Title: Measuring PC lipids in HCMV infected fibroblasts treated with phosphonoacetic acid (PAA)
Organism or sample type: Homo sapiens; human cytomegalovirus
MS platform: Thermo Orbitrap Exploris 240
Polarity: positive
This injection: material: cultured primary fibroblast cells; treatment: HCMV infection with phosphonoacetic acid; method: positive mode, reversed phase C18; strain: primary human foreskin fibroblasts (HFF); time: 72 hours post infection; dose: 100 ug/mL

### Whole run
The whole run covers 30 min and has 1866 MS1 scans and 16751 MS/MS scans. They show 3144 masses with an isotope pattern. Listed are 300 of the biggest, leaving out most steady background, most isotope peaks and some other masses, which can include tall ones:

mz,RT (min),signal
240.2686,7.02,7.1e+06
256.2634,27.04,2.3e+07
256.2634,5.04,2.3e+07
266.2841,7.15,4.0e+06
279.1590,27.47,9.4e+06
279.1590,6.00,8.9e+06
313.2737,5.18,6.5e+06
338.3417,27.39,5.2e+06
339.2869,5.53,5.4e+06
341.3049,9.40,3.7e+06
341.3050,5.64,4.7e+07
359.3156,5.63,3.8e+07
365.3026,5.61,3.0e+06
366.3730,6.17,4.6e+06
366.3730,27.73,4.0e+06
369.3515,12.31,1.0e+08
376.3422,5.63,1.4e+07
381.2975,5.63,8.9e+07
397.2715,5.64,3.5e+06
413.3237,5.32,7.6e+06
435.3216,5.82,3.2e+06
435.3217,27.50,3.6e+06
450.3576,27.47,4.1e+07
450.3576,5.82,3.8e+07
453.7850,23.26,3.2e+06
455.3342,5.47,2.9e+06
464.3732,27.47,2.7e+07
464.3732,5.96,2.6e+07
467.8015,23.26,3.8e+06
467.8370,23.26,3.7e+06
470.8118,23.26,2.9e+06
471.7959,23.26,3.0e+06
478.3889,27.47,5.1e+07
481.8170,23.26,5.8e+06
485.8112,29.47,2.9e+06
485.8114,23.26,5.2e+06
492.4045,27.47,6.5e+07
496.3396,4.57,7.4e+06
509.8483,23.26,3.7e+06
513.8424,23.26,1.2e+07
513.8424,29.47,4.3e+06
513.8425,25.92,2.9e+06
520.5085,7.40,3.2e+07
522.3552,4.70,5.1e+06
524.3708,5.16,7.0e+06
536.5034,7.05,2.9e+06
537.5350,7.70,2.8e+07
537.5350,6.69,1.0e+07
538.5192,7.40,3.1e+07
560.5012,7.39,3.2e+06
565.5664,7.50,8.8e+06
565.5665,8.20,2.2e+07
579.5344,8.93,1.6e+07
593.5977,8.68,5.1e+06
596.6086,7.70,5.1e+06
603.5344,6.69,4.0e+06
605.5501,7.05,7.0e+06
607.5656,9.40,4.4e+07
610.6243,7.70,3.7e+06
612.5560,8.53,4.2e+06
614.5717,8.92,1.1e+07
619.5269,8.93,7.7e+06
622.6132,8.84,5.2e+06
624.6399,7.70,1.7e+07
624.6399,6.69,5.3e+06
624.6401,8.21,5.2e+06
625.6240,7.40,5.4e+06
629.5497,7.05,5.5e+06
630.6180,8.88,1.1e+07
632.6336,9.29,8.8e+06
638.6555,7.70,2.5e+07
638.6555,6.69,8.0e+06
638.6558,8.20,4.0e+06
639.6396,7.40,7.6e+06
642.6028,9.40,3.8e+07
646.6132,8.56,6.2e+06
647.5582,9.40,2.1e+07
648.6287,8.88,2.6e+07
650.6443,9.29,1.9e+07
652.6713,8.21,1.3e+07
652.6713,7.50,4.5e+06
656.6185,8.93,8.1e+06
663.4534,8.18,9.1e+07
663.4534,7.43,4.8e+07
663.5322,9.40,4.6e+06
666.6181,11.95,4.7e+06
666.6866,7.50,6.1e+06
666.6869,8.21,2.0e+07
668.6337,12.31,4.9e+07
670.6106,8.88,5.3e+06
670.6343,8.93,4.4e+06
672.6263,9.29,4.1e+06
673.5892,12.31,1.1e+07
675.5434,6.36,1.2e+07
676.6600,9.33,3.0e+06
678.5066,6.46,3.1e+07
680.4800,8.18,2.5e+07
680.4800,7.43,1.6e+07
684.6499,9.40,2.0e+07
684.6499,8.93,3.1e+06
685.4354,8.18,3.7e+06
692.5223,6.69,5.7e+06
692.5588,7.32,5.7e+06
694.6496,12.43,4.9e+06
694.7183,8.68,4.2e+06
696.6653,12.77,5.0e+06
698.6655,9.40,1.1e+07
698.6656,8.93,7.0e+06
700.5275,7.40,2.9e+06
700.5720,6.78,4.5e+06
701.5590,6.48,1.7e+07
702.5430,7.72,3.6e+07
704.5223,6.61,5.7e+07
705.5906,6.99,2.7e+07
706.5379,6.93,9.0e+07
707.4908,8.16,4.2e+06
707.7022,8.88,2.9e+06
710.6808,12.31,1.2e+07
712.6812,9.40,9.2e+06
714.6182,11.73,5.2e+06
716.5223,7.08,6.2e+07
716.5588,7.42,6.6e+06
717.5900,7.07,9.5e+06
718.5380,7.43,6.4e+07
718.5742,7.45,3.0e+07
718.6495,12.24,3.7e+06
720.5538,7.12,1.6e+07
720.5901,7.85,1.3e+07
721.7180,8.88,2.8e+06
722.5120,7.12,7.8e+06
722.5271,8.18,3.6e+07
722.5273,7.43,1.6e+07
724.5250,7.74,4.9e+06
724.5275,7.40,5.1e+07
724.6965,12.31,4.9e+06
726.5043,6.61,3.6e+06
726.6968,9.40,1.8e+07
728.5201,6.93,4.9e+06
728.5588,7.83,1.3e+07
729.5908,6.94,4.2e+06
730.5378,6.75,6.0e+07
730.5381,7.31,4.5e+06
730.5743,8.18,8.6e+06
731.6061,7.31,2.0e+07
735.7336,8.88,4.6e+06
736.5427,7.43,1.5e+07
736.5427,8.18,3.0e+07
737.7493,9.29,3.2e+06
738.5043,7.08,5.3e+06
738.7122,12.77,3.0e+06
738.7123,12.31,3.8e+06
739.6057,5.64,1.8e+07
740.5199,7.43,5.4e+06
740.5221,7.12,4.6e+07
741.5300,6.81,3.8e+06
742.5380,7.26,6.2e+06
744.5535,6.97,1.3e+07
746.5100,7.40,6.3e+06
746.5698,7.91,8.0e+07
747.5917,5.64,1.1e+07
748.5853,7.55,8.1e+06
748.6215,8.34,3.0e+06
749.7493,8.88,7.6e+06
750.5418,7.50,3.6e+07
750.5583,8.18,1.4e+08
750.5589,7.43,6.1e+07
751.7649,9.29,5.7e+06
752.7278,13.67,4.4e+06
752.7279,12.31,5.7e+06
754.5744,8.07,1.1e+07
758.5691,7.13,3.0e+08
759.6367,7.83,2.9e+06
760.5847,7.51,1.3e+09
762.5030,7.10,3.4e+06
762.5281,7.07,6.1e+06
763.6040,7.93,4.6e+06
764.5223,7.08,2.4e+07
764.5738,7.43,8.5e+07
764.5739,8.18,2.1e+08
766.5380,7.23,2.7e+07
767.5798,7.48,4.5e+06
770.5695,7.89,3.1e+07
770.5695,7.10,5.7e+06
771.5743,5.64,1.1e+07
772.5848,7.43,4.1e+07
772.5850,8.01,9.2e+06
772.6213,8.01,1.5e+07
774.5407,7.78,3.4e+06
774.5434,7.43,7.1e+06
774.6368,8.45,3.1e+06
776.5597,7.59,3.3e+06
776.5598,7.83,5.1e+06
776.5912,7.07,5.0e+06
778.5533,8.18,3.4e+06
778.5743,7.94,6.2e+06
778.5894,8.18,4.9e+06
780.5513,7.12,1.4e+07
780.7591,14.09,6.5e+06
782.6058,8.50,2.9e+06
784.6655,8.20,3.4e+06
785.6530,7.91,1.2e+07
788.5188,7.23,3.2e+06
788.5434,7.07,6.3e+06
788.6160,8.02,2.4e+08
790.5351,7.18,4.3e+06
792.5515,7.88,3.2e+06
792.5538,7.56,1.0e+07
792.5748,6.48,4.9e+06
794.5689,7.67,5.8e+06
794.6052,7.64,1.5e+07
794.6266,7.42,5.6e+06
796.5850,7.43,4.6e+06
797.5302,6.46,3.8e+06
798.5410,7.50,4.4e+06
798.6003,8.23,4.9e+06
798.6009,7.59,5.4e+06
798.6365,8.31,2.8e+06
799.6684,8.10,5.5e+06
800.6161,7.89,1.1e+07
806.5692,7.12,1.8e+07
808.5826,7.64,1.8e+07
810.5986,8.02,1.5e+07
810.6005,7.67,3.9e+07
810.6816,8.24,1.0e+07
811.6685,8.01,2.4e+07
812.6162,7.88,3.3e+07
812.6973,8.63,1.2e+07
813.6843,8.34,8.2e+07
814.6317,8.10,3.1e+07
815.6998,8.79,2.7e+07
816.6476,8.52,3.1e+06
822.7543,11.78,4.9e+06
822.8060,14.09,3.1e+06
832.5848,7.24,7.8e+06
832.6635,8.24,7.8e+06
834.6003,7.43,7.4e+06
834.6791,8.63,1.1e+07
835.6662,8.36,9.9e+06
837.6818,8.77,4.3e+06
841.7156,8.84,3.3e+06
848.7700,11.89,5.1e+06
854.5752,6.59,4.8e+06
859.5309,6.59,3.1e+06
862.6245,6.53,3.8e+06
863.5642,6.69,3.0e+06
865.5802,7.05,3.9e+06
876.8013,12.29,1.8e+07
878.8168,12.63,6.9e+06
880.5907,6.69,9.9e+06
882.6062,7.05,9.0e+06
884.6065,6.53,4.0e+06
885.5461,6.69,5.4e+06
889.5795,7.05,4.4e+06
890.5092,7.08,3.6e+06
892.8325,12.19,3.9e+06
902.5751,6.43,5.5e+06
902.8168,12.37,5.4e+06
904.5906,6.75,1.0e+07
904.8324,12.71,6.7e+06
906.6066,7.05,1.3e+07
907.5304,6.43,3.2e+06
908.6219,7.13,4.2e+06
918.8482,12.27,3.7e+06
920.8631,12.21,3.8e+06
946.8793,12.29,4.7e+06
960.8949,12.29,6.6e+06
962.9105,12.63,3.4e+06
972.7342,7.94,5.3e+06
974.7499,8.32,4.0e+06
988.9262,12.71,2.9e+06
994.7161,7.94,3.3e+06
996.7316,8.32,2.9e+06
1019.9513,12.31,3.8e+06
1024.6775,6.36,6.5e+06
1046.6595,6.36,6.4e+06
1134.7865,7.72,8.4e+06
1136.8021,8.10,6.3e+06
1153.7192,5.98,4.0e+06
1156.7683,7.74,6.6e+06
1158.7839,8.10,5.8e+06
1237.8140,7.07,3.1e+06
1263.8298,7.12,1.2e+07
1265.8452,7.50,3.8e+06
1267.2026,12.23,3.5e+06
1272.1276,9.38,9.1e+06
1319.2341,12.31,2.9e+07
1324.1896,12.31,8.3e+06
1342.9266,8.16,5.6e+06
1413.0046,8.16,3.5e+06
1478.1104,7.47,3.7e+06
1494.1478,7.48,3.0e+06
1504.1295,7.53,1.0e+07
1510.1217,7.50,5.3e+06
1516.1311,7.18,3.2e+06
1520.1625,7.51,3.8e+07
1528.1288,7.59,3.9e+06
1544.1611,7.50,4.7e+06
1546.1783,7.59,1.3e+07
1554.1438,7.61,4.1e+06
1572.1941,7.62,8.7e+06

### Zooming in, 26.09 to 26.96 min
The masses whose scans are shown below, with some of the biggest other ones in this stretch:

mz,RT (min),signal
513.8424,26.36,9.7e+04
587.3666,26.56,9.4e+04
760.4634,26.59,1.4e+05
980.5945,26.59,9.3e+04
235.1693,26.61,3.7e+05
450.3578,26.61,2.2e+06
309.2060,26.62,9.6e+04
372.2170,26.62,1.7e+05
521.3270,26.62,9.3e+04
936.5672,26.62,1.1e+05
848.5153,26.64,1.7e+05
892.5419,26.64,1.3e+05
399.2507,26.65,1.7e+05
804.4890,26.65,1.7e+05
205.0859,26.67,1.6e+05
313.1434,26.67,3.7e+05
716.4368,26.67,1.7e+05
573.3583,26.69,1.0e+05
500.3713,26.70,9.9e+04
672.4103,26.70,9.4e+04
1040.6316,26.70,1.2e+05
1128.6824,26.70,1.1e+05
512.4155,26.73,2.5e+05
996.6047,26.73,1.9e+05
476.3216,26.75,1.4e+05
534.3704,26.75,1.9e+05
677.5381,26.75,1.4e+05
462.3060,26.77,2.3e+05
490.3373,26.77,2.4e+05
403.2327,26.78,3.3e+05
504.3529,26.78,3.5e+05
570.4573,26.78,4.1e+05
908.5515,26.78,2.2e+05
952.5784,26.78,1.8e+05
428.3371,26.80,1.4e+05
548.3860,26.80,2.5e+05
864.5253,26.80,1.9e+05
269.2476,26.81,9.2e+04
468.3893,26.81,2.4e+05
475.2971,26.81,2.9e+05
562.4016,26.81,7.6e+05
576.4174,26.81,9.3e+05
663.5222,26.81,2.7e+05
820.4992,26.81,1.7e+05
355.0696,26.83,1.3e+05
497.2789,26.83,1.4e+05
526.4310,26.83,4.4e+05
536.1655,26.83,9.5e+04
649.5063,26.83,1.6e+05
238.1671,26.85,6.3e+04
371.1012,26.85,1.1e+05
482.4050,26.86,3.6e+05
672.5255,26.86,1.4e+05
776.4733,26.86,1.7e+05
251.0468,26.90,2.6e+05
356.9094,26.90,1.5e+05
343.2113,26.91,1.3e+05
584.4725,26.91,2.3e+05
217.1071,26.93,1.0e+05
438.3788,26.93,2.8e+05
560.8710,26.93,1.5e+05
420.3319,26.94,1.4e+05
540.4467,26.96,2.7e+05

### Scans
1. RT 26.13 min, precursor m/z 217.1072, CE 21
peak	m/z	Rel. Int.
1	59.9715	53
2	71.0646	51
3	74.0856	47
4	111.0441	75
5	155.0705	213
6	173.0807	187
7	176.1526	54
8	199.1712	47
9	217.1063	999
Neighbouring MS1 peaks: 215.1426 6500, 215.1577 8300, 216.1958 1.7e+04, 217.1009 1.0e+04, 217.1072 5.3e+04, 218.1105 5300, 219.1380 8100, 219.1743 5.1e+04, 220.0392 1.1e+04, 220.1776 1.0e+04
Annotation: Ion formula probably C10H17O5+. The call may need more than this one scan.
Candidates, with the chance of each:
  bis(2-hydroxyethyl) hexanedioate, O=C(CCCCC(=O)OCCO)OCCO as [M+H-H2O]+, p=10%
  Lactone G (AA-DEG), O=C1CCCCC(=O)OCCOCCO1 as [M+H]+, p=10%
  6-[2-(2-hydroxyethoxy)ethoxy]-6-oxohexanoic acid, O=C(O)CCCCC(=O)OCCOCCO as [M+H-H2O]+, p=7%
  not listed, p=73%
Fragment ions:
  111.0441: C6H7O2+
  155.0705: C8H11O3+
  173.0807: C8H13O4+
  217.1063: C10H17O5+ (precursor)

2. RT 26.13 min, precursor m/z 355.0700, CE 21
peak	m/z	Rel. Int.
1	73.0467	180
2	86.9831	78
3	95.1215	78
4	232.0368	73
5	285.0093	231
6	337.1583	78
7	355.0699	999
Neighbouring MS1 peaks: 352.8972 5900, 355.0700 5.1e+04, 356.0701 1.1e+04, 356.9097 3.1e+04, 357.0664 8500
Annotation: Reads as siloxane background ion. This scan alone may not settle the call.

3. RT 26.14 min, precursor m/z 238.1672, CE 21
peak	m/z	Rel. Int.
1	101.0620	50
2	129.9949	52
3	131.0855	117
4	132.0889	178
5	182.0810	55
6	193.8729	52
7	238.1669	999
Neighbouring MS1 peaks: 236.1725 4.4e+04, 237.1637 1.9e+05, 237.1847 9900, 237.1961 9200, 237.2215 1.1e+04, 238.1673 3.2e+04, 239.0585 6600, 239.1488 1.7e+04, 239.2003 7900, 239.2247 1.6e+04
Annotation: Ion formula C18H21+; adduct and structure open. The selected precursor is its M+1 isotope peak.

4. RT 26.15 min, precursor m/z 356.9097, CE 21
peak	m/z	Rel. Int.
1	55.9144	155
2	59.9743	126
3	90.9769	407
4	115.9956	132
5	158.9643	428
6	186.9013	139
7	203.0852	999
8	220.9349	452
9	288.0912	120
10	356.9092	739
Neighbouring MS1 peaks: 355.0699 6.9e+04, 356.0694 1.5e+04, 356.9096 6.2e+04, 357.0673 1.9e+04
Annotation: Reads as inorganic or metal-containing ion.

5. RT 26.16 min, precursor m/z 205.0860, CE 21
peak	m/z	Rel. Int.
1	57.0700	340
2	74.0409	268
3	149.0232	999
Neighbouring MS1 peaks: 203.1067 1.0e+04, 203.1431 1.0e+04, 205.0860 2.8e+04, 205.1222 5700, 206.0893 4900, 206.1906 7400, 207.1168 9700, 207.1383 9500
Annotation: Ion formula C12H13O3+; adduct and structure open.
Fragment ions:
  57.0700: C4H9+
  149.0232: C8H5O3+

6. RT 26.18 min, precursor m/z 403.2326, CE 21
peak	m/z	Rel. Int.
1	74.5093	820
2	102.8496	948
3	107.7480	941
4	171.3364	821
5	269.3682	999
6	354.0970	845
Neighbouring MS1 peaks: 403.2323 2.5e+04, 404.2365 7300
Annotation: Ion formula probably C20H35O8+. This scan alone may not settle the call. Much of the strong signal is not assigned to this ion.

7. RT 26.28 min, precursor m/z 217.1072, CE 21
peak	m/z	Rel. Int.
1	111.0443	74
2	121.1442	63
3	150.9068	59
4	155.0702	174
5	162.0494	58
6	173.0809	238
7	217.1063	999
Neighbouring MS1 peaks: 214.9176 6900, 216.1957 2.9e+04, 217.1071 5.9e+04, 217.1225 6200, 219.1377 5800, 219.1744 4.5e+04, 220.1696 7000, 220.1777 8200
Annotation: Ion formula probably C10H17O5+. This scan alone may not settle the call.
Candidates for C10H16O5 [M+H]+, with the chance of each:
  CC1OC2OC(C)C3OC(C)OC3C2O1, p=11%
  not listed, p=89%
Fragment ions:
  111.0443: C6H7O2+
  155.0702: C8H11O3+
  173.0809: C8H13O4+
  217.1063: C10H17O5+ (precursor)

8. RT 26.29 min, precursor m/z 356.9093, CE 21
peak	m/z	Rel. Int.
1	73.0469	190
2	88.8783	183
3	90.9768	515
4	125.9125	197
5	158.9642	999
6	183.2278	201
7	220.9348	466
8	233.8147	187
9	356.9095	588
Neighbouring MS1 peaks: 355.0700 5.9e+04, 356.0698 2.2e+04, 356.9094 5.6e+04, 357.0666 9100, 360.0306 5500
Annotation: Reads as inorganic or metal-containing ion. This scan alone may not settle the call.

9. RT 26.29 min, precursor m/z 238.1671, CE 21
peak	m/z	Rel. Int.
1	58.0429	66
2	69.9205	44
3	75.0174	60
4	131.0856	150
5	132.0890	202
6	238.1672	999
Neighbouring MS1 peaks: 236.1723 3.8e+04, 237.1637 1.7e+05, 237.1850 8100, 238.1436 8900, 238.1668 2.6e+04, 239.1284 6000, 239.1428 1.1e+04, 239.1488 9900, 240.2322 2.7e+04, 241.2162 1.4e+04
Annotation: Ion formula C18H21+; adduct and structure open. The selected precursor is its M+1 isotope peak.

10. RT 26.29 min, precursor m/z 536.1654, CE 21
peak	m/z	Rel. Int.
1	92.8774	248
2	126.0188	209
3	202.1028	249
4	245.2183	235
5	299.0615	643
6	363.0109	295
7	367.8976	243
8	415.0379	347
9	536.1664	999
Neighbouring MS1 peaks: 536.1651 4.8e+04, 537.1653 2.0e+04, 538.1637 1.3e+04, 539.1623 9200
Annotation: Reads as siloxane background ion. This scan alone may not settle the call.

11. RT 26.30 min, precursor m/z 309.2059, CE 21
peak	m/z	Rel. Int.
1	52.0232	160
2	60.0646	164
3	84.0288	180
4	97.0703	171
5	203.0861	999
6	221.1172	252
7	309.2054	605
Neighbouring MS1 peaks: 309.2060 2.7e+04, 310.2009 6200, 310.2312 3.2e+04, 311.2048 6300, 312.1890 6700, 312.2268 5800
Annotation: Ion formula C18H29O4+; adduct and structure open. This scan alone may not settle the call. Much of the strong signal is not assigned to this ion.

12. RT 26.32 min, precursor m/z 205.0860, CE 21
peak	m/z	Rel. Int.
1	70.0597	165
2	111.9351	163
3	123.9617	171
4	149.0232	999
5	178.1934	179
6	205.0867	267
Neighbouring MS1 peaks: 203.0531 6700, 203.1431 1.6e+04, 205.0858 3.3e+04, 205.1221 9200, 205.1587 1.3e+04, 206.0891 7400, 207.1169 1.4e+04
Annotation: Ion formula probably C12H13O3+.
Candidates for C12H14O4 [M+H-H2O]+, with the chance of each:
  Monobutyl phthalate, CCCCOC(=O)c1ccccc1C(=O)O, p=11%
  not listed, p=89%
Fragment ions:
  149.0232: C8H5O3+
  205.0867: C12H13O3+ (precursor)

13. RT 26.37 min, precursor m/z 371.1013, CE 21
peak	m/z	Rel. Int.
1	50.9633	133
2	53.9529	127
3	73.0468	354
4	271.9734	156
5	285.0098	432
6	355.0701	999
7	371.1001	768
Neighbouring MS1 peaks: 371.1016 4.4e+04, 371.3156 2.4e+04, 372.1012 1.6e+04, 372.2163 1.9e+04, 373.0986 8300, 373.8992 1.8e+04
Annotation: Reads as siloxane background ion.

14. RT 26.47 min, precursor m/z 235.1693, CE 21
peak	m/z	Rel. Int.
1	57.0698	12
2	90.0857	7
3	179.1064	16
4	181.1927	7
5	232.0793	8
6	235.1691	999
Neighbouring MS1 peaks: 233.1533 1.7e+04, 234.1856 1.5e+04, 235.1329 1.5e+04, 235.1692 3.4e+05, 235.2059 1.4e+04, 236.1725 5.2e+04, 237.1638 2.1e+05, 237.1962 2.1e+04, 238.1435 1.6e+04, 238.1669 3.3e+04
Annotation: Ion formula C15H23O2+; adduct and structure open.
Candidates for C15H22O2 [M+H]+, with the chance of each:
  3,5-Di-tert-butylsalicylaldehyde, CC(C)(C)c1cc(C=O)c(O)c(C(C)(C)C)c1, p=23%
  3,5-Ditert-butyl-4-hydroxybenzaldehyde, CC(C)(C)c1cc(C=O)cc(C(C)(C)C)c1O, p=9%
  1-(4-butoxyphenyl)pentan-1-one, CCCCOc1ccc(C(=O)CCCC)cc1, p=3%
  not listed, p=65%
Fragment ions:
  57.0698: C4H9+
  179.1064: C11H15O2+
  235.1691: C15H23O2+ (precursor)

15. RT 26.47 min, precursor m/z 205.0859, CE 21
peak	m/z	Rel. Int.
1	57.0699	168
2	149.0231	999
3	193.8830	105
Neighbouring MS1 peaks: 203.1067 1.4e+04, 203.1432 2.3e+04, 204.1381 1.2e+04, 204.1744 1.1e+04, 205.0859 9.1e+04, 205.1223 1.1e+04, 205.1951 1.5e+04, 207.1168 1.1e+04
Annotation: Ion formula C12H13O3+; adduct and structure open.
Fragment ions:
  57.0699: C4H9+
  149.0231: C8H5O3+

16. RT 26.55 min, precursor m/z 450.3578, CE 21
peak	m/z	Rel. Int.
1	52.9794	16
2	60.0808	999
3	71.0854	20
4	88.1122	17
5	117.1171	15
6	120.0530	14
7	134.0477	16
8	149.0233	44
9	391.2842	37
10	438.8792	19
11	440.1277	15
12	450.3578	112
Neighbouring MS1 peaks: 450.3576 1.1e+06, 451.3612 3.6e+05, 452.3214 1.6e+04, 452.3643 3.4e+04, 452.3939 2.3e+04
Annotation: Ion formula C27H48NO4+; adduct and structure open.
Fragment ions:
  60.0808: C3H10N+
  149.0233: C8H5O3+
  450.3578: C27H48NO4+ (precursor)

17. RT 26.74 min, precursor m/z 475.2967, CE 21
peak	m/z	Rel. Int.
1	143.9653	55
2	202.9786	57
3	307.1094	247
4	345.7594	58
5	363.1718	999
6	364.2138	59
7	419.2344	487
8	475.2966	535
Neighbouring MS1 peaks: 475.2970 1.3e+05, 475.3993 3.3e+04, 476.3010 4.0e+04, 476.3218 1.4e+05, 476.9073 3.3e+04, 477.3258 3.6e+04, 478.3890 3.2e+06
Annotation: C28H44O4P+; most likely C28H43O4P as [M+H]+. No structure assigned.
Candidates for C28H43O4P [M+H]+, with the chance of each:
  bis(2,4-ditert-butylphenyl) hydrogen phosphate, CC(C)(C)c1ccc(OP(=O)(O)Oc2ccc(C(C)(C)C)cc2C(C)(C)C)c(C(C)(C)C)c1, p=55%
  not listed, p=45%
Fragment ions:
  307.1094: C16H20O4P+
  363.1718: C20H28O4P+
  419.2344: C24H36O4P+
  475.2966: C28H44O4P+ (precursor)

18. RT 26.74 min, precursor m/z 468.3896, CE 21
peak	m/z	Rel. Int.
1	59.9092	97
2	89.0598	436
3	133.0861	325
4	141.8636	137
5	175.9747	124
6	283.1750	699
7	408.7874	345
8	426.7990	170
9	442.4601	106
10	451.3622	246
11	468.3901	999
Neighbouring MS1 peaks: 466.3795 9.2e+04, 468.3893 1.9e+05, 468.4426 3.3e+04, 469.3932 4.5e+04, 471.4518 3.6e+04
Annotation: C24H54NO7+; most likely C24H50O7 as [M+NH4]+. No structure assigned.
Candidates for C24H50O7 [M+NH4]+, with the chance of each:
  Hexaethylene glycol monododecyl ether, CCCCCCCCCCCCOCCOCCOCCOCCOCCOCCO, p=43%
  CCCCCCCCCCC(C)OCCOCCOCCOCCOCCOCCO (in silico), p=4%
  CCCCCCCC(CCCC)OCCOCCOCCOCCOCCOCCO, p=3%
  not listed, p=50%
Fragment ions:
  283.1750: C12H27O7+
  451.3622: C24H51O7+
  468.3901: C24H54NO7+ (precursor)

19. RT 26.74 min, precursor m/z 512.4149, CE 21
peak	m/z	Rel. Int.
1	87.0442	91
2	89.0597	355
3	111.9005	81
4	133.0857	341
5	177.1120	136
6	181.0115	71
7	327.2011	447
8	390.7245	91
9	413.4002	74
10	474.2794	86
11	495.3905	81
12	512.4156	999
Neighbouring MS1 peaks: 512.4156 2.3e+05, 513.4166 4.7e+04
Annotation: C26H58NO8+; most likely C26H54O8 as [M+NH4]+. No structure assigned.
Fragment ions:
  87.0442: C4H7O2+
  89.0597: C4H9O2+
  133.0857: C6H13O3+
  177.1120: C8H17O4+
  327.2011: C14H31O8+
  495.3905: C26H55O8+
  512.4156: C26H58NO8+ (precursor)

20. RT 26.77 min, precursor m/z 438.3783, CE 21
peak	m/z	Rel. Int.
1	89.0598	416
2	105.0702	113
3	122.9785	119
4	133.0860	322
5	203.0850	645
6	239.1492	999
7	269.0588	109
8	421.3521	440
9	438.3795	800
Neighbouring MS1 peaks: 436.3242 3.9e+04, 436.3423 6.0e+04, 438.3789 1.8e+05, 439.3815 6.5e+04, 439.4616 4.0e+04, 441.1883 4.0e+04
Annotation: C23H52NO6+; most likely C23H48O6 as [M+NH4]+. No structure assigned. Class: Organooxygen compounds.
Candidates for C23H48O6 [M+NH4]+, with the chance of each:
  2-[2-[2-[2-(2-tridecoxyethoxy)ethoxy]ethoxy]ethoxy]ethanol, CCCCCCCCCCCCCOCCOCCOCCOCCOCCO, p=21%
  not listed, p=79%
Fragment ions:
  105.0702: C8H9+
  239.1492: C10H23O6+
  421.3521: C23H49O6+
  438.3795: C23H52NO6+ (precursor)

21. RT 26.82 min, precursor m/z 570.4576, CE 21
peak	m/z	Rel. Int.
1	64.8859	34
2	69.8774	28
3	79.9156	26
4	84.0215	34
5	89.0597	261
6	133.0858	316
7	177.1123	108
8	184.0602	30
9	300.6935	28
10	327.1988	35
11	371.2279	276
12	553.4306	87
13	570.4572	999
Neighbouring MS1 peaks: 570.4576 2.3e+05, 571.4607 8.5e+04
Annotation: C29H64NO9+; most likely C29H60O9 as [M+NH4]+. No structure assigned.
Candidates for C29H60O9 [M+NH4]+, with the chance of each:
  CCCCCCCCCCCC(C)OCCOCCOCCOCCOCCOCCOCCOCCO, p=23%
  CCCCCCCCCCCCCOCCOCCOCCOCCOCCOCCOCCOCCO, p=6%
  CCCCCCC(CCCCCC)OCCOCCOCCOCCOCCOCCOCCOCCO (in silico), p=3%
  not listed, p=68%
Fragment ions:
  89.0597: C4H9O2+
  133.0858: C6H13O3+
  177.1123: C8H17O4+
  184.0602: C8H10NO4+
  371.2279: C16H35O9+
  553.4306: C29H61O9+
  570.4572: C29H64NO9+ (precursor)

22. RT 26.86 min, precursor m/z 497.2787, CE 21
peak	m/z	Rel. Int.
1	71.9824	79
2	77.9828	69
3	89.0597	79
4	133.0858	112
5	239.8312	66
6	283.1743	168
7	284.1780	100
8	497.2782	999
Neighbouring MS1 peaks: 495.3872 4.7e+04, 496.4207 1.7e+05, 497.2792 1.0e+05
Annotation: Elutes with scan 17, and the two masses fit one molecule, C28H43O4P, as [M+H]+ there and [M+Na]+ here. That would make the ion C28H43NaO4P+.

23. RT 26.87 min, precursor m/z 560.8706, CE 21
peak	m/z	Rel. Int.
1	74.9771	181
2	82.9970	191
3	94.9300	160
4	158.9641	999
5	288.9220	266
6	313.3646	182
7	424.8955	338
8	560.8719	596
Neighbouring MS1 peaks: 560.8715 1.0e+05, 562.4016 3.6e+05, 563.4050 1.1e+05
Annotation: Reads as inorganic or metal-containing ion. This scan alone may not settle the call.

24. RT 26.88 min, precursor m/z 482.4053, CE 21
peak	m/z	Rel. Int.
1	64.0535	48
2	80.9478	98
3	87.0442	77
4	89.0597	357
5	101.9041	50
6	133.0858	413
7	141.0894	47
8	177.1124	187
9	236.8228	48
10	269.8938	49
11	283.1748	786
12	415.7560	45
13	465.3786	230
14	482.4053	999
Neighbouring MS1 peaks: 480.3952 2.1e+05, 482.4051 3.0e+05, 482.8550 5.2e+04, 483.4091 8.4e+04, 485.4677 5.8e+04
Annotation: C25H56NO7+; most likely C25H52O7 as [M+NH4]+. No structure assigned.
Candidates for C25H52O7 [M+NH4]+, with the chance of each:
  CCCCCCCCCCCCCOCCOCCOCCOCCOCCOCCO, p=22%
  CCCCCCCCCCCC(C)OCCOCCOCCOCCOCCOCCO (in silico), p=10%
  not listed, p=68%
Fragment ions:
  87.0442: C4H7O2+
  283.1748: C12H27O7+
  465.3786: C25H53O7+
  482.4053: C25H56NO7+ (precursor)

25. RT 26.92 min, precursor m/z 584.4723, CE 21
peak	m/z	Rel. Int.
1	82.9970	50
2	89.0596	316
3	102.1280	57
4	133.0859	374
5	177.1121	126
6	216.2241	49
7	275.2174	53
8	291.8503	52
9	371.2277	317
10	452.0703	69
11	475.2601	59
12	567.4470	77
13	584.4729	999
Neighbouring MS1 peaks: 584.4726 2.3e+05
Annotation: Tentatively CCCCCCCCCCCCCCOCCOCCOCCOCCOCCOCCOCCOCCO or a related isomer (C30H62O9, [M+NH4]+).
Candidates for C30H62O9 [M+NH4]+, with the chance of each:
  CCCCCCCCCCCCCCOCCOCCOCCOCCOCCOCCOCCOCCO, p=49%
  not listed, p=51%
Fragment ions:
  89.0596: C4H9O2+
  133.0859: C6H13O3+
  177.1121: C8H17O4+
  371.2277: C16H35O9+
  567.4470: C30H63O9+
  584.4729: C30H66NO9+ (precursor)

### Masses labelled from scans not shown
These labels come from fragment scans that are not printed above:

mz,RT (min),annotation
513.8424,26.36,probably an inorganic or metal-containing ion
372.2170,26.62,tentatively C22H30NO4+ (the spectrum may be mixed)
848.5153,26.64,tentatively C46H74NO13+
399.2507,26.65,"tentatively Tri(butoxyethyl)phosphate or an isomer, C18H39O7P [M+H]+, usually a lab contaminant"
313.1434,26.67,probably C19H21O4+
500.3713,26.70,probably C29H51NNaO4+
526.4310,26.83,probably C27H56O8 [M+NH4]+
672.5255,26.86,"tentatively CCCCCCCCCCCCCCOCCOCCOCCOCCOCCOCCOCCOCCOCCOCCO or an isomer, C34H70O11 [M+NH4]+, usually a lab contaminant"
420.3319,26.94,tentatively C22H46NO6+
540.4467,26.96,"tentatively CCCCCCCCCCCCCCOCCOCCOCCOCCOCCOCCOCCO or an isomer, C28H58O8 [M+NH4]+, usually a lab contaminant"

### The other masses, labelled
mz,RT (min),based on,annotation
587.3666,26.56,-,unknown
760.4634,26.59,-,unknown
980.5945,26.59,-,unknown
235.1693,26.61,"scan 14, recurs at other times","C15H23O2+ (perhaps background, or a peak's tail)"
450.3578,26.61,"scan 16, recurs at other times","C27H48NO4+ (perhaps background, or a peak's tail)"
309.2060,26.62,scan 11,probably C18H29O4+ (the spectrum may be mixed)
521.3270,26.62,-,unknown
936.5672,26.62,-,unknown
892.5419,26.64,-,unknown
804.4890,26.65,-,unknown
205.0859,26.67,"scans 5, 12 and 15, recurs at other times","C12H13O3+ (perhaps background, or a peak's tail)"
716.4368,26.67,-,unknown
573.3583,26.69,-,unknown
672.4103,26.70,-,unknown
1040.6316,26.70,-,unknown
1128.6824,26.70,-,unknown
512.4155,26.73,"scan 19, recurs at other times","probably C26H54O8 [M+NH4]+ (perhaps background, or a peak's tail)"
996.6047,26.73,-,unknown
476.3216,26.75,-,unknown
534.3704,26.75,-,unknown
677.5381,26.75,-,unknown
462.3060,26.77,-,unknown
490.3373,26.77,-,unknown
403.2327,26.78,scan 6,tentatively C20H35O8+ (the spectrum may be mixed)
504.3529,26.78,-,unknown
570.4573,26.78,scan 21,probably C29H60O9 [M+NH4]+
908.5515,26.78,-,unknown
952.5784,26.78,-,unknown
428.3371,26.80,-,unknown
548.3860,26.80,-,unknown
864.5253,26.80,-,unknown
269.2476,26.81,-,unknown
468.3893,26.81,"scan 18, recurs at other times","probably C24H50O7 [M+NH4]+ (perhaps background, or a peak's tail)"
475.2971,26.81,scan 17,probably C28H43O4P [M+H]+
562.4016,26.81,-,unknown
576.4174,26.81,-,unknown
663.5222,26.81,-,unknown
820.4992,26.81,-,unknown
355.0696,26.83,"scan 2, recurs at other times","probably a siloxane background ion (perhaps background, or a peak's tail)"
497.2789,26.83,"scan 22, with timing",probably [M+Na]+ of the molecule that gives 475.2971 (C28H43O4P)
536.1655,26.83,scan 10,probably a siloxane background ion
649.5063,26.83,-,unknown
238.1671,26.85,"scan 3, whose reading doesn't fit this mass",unknown
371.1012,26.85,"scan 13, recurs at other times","probably a siloxane background ion (perhaps background, or a peak's tail)"
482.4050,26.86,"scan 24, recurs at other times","probably C25H52O7 [M+NH4]+ (perhaps background, or a peak's tail)"
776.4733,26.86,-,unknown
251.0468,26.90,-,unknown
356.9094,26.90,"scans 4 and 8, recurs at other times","probably an inorganic or metal-containing ion (perhaps background, or a peak's tail)"
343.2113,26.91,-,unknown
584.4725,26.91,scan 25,"tentatively CCCCCCCCCCCCCCOCCOCCOCCOCCOCCOCCOCCOCCO or an isomer, C30H62O9 [M+NH4]+, usually a lab contaminant"
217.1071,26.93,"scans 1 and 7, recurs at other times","tentatively C10H17O5+ (perhaps background, or a peak's tail)"
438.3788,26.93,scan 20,probably C23H48O6 [M+NH4]+
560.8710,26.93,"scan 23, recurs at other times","probably an inorganic or metal-containing ion (perhaps background, or a peak's tail)"

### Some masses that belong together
- At 26.81 min, 2 masses probably come from one molecule, C28H43O4P: 475.2971 [M+H]+ and 497.2789 [M+Na]+.